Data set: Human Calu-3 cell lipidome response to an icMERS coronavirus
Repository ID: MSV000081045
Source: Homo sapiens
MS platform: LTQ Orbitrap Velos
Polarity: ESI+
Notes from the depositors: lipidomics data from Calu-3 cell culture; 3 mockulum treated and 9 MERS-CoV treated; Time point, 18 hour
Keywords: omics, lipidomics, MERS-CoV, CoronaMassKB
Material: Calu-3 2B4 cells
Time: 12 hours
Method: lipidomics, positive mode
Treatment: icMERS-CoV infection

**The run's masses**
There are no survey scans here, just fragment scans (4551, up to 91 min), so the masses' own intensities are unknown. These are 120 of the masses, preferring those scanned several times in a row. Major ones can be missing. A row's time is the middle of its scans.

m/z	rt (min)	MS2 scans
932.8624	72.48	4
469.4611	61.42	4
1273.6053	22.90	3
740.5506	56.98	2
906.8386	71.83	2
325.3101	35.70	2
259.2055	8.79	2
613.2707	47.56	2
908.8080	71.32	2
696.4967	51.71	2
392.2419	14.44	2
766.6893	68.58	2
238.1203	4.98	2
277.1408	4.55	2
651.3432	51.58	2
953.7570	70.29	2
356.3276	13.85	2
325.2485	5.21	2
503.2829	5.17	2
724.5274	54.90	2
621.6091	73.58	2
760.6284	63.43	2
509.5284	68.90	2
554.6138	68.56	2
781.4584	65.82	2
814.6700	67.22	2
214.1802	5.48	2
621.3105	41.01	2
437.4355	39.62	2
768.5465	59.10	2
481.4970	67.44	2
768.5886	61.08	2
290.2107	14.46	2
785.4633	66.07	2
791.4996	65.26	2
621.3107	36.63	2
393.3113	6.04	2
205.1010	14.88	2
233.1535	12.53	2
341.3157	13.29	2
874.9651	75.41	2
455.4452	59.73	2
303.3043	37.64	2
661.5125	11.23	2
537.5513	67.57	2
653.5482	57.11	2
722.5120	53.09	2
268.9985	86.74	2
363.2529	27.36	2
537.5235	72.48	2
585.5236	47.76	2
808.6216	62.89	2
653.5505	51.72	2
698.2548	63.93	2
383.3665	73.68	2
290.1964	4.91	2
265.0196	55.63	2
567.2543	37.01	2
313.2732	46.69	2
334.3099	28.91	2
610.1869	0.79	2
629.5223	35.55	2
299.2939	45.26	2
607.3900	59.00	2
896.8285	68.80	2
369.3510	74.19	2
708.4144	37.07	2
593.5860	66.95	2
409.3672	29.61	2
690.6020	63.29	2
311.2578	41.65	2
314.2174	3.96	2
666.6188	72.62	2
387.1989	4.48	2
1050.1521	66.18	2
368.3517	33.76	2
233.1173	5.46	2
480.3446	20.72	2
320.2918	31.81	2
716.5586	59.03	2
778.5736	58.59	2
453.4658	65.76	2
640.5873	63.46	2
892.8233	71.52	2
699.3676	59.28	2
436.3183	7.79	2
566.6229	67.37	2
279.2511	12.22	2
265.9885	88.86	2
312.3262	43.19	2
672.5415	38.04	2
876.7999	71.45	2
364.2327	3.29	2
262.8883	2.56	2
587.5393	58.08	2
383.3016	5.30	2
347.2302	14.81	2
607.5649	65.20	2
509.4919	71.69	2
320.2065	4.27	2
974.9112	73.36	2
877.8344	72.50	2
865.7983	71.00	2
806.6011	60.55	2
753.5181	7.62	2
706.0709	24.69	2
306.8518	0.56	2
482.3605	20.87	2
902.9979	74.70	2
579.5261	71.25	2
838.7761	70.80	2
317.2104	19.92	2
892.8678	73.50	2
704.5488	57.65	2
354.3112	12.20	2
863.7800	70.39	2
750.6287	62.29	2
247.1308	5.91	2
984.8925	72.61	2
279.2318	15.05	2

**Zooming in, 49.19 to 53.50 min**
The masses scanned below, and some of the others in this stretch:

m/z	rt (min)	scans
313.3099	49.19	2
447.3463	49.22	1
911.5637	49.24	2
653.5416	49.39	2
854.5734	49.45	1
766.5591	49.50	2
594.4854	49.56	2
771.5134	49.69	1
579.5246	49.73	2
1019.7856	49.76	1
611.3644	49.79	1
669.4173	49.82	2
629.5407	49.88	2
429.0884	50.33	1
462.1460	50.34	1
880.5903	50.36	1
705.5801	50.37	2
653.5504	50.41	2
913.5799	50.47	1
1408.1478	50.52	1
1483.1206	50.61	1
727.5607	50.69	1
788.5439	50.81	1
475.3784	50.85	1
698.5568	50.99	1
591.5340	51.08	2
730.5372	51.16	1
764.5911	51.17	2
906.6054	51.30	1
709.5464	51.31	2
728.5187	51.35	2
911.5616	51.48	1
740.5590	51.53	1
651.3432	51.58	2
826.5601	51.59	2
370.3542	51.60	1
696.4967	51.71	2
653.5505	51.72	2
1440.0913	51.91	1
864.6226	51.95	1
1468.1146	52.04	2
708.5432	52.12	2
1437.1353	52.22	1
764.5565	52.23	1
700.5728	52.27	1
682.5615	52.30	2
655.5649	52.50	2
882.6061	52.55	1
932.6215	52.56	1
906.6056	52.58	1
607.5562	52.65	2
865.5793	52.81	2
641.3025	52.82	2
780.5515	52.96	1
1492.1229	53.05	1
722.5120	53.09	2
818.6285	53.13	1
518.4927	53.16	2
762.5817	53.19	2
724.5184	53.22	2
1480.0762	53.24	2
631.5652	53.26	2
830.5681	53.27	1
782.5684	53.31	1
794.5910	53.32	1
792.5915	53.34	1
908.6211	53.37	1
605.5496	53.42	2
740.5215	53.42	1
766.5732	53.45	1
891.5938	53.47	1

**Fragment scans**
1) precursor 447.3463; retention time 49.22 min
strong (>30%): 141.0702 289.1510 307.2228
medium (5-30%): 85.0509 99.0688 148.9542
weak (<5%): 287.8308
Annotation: Tentative composition C28H47O4+. Some main peaks are unassigned, so the spectrum may be mixed.

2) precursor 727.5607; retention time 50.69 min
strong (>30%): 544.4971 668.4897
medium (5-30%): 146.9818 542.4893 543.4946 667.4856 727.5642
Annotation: Losses from the precursor: C3H9N to 668.4897. Candidate ion formulas, none certain: C44H75N2O6+, score 0.09.

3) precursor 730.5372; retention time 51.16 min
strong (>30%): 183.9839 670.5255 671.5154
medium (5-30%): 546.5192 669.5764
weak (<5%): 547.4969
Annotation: Tentative composition C40H77NO8P+. This scan alone may not settle the call. Some main peaks are unassigned, so the spectrum may be mixed.

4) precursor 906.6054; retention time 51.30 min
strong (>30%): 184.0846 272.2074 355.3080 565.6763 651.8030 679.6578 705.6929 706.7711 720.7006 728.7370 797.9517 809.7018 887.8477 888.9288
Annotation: Tentative composition C47H89NO13P+. This scan alone may not settle the call. Some main peaks are unassigned, so the spectrum may be mixed.

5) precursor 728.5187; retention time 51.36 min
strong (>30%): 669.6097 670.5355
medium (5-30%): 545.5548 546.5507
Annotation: The ion is C38H76NNaO8P+. This scan alone may not settle the call.

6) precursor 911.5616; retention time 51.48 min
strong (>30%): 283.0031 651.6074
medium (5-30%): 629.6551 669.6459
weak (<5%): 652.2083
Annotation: Likely formula C47H85O13P ([M+Na]+, ion C47H85NaO13P+). This scan alone may not settle the call.

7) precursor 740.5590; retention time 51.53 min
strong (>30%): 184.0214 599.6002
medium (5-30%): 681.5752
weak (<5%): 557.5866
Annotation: Tentative composition C42H79NO7P+. This scan alone may not settle the call. Some main peaks are unassigned, so the spectrum may be mixed.

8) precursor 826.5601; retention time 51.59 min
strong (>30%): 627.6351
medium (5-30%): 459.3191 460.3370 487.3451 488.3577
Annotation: The ion is C45H81NO10P+. This scan alone may not settle the call.

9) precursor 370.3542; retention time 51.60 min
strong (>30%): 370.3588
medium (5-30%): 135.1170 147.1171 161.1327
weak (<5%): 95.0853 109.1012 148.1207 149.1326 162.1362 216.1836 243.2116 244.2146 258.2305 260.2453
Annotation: The ion is C27H45+. The selected precursor is its M+1 isotope peak.

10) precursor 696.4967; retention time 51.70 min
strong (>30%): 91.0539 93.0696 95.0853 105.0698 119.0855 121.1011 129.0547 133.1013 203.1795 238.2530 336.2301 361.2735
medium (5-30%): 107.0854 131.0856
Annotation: Likely formula C39H70NO7P ([M+H]+, ion C39H71NO7P+). Class: Glycerophospholipids.
Assigned peaks:
  91.0539 = C7H7+
  93.0696 = C7H9+
  95.0853 = C7H11+
  105.0698 = C8H9+
  107.0854 = C8H11+
  119.0855 = C9H11+
  121.1011 = C9H13+
  129.0547 = C6H9O3+
  131.0856 = C10H11+
  133.1013 = C10H13+
  203.1795 = C15H23+
  238.2530 = C16H32N+
  336.2301 = C16H35NO4P+
  361.2735 = C23H37O3+

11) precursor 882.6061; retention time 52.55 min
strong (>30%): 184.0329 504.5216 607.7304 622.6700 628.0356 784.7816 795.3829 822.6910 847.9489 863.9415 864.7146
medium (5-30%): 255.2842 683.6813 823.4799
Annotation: Tentative composition C45H89NO13P+. Another ion of the same compound would help confirm this. Some main peaks are unassigned, so the spectrum may be mixed.

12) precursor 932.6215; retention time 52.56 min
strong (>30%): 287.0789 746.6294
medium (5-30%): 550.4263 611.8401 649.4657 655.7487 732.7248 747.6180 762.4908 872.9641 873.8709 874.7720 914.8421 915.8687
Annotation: Tentative composition C49H91NO13P+. Some main peaks are unassigned, so the spectrum may be mixed.

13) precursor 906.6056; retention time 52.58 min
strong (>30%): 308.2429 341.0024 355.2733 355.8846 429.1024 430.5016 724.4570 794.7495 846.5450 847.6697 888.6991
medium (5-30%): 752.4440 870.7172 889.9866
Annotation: Tentative composition C47H89NO13P+.

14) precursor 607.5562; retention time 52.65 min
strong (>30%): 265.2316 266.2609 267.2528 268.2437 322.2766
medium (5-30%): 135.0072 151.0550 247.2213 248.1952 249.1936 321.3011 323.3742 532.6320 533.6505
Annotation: Tentative composition C39H73O4+. The selected precursor is its M+2 isotope peak.

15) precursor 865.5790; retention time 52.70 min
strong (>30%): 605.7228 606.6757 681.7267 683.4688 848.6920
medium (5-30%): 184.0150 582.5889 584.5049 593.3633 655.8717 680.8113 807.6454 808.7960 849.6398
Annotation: Tentative composition C45H86O13P+. Another ion of the same compound would help confirm this. Some main peaks are unassigned, so the spectrum may be mixed.

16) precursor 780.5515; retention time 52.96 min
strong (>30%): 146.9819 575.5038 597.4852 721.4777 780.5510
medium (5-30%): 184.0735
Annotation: Likely formula C42H80NO8P ([M+Na]+, ion C42H80NNaO8P+). Class: Glycerophospholipids.
Assigned peaks:
  146.9819 = C2H5NaO4P+
  575.5038 = C37H67O4+
  721.4777 = C39H71NaO8P+
  780.5510 = C42H80NNaO8P+ (precursor)

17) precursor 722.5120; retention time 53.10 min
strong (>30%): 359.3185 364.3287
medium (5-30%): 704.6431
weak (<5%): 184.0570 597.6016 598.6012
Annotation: The ion is C41H73NO7P+. This scan alone may not settle the call.

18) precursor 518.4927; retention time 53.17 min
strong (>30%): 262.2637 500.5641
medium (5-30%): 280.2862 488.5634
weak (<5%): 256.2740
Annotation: The ion is C34H64NO2+. This scan alone may not settle the call.

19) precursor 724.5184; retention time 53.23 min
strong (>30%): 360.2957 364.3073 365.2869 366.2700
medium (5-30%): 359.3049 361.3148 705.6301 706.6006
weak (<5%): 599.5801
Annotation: Tentative composition C41H73NO7P+. The selected precursor is its M+2 isotope peak.

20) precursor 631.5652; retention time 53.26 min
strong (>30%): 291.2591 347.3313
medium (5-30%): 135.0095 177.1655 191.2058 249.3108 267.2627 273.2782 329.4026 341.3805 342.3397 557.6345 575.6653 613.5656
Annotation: Tentative composition C41H75O4+.

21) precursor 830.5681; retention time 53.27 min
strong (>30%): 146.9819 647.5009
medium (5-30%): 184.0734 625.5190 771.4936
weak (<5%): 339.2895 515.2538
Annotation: Likely formula C46H82NO8P ([M+Na]+, ion C46H82NNaO8P+). Class: Glycerophospholipids.
Assigned peaks:
  146.9819 = C2H5NaO4P+
  771.4936 = C43H73NaO8P+

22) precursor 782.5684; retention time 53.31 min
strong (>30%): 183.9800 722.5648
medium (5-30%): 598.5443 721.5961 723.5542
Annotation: Tentative composition C44H81NO8P+.
Assigned peaks:
  723.5542 = C42H78NO6P+•

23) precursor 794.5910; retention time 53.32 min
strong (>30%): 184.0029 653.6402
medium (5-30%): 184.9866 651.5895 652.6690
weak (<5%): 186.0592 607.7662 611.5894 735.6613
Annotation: Tentative composition C42H85NO10P+. This scan alone may not settle the call.
Assigned peaks:
  184.9866 = C6H4NO4P+•

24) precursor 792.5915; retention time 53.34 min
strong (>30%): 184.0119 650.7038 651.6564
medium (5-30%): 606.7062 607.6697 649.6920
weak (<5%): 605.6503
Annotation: Tentative composition C46H83NO7P+. This scan alone may not settle the call. Some main peaks are unassigned, so the spectrum may be mixed.

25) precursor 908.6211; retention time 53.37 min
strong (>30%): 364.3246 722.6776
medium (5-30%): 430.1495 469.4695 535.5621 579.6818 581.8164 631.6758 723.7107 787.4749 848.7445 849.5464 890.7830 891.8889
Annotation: Likely formula C47H87O13P ([M+NH4]+, ion C47H91NO13P+). This scan alone may not settle the call.
Assigned peaks:
  631.6758 = C44H87O+
  849.5464 = C44H82O13P+

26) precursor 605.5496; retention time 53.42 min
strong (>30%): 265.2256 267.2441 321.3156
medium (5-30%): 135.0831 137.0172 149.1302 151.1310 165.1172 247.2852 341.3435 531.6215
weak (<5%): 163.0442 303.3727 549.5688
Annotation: Tentative composition C39H73O4+.

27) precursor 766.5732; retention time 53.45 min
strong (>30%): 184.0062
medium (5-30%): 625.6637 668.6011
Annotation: Tentative composition C44H81NO7P+. This scan alone may not settle the call.

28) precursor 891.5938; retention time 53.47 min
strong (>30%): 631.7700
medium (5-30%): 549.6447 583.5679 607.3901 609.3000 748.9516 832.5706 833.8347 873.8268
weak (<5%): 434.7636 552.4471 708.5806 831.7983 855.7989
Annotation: Tentative composition C47H88O13P+. This scan alone may not settle the call. Some main peaks are unassigned, so the spectrum may be mixed.

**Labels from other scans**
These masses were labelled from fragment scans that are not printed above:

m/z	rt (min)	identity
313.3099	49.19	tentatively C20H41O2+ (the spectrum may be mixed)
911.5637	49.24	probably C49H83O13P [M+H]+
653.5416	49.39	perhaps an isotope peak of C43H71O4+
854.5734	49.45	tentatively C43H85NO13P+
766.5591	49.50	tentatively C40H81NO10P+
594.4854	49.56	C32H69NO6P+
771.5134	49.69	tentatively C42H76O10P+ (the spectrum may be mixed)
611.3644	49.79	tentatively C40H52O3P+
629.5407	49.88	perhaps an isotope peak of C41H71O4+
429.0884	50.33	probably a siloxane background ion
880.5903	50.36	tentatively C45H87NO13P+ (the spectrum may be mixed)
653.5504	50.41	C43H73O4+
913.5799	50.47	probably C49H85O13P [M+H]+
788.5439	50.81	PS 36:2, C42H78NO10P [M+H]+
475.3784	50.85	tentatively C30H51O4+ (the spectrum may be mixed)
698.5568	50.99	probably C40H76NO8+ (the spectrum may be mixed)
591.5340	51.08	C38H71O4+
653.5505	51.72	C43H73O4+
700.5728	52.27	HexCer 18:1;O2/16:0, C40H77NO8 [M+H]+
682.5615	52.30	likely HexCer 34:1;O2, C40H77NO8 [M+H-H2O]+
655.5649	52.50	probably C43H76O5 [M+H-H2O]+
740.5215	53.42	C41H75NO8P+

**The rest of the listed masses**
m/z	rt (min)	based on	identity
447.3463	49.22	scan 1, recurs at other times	tentatively C28H47O4+ (the spectrum may be mixed) (perhaps background, or a peak's tail)
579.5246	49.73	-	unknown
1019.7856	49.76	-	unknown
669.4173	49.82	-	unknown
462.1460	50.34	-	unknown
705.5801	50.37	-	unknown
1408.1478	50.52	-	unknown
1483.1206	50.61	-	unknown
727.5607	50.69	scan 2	unknown
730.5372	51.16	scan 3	tentatively C40H77NO8P+ (the spectrum may be mixed)
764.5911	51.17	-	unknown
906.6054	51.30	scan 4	tentatively C47H89NO13P+ (the spectrum may be mixed)
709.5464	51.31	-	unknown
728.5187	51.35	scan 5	probably C38H76NNaO8P+
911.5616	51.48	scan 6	probably C47H85O13P [M+Na]+
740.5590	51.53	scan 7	tentatively C42H79NO7P+ (the spectrum may be mixed)
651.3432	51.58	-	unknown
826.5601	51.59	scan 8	probably C45H81NO10P+
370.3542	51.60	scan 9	perhaps an isotope peak of C27H45+
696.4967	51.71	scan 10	probably C39H70NO7P [M+H]+
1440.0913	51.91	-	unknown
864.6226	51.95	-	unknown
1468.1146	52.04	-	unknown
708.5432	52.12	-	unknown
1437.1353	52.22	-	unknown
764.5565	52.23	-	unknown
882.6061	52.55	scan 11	tentatively C45H89NO13P+ (the spectrum may be mixed)
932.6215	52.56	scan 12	tentatively C49H91NO13P+ (the spectrum may be mixed)
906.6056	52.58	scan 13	tentatively C47H89NO13P+
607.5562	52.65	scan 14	perhaps an isotope peak of C39H73O4+
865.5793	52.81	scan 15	tentatively C45H86O13P+ (the spectrum may be mixed)
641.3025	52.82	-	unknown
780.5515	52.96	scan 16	probably C42H80NO8P [M+Na]+
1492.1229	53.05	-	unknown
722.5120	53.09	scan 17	probably C41H73NO7P+
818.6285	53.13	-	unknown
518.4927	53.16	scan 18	probably C34H64NO2+
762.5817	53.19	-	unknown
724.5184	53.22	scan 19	perhaps an isotope peak of C41H73NO7P+
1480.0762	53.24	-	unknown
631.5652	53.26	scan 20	tentatively C41H75O4+
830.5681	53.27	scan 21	probably C46H82NO8P [M+Na]+
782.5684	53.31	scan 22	tentatively C44H81NO8P+
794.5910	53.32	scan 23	tentatively C42H85NO10P+
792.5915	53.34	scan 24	tentatively C46H83NO7P+ (the spectrum may be mixed)
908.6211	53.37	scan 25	probably C47H87O13P [M+NH4]+
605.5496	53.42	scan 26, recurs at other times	tentatively C39H73O4+ (perhaps background, or a peak's tail)
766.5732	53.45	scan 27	tentatively C44H81NO7P+
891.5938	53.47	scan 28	tentatively C47H88O13P+ (the spectrum may be mixed)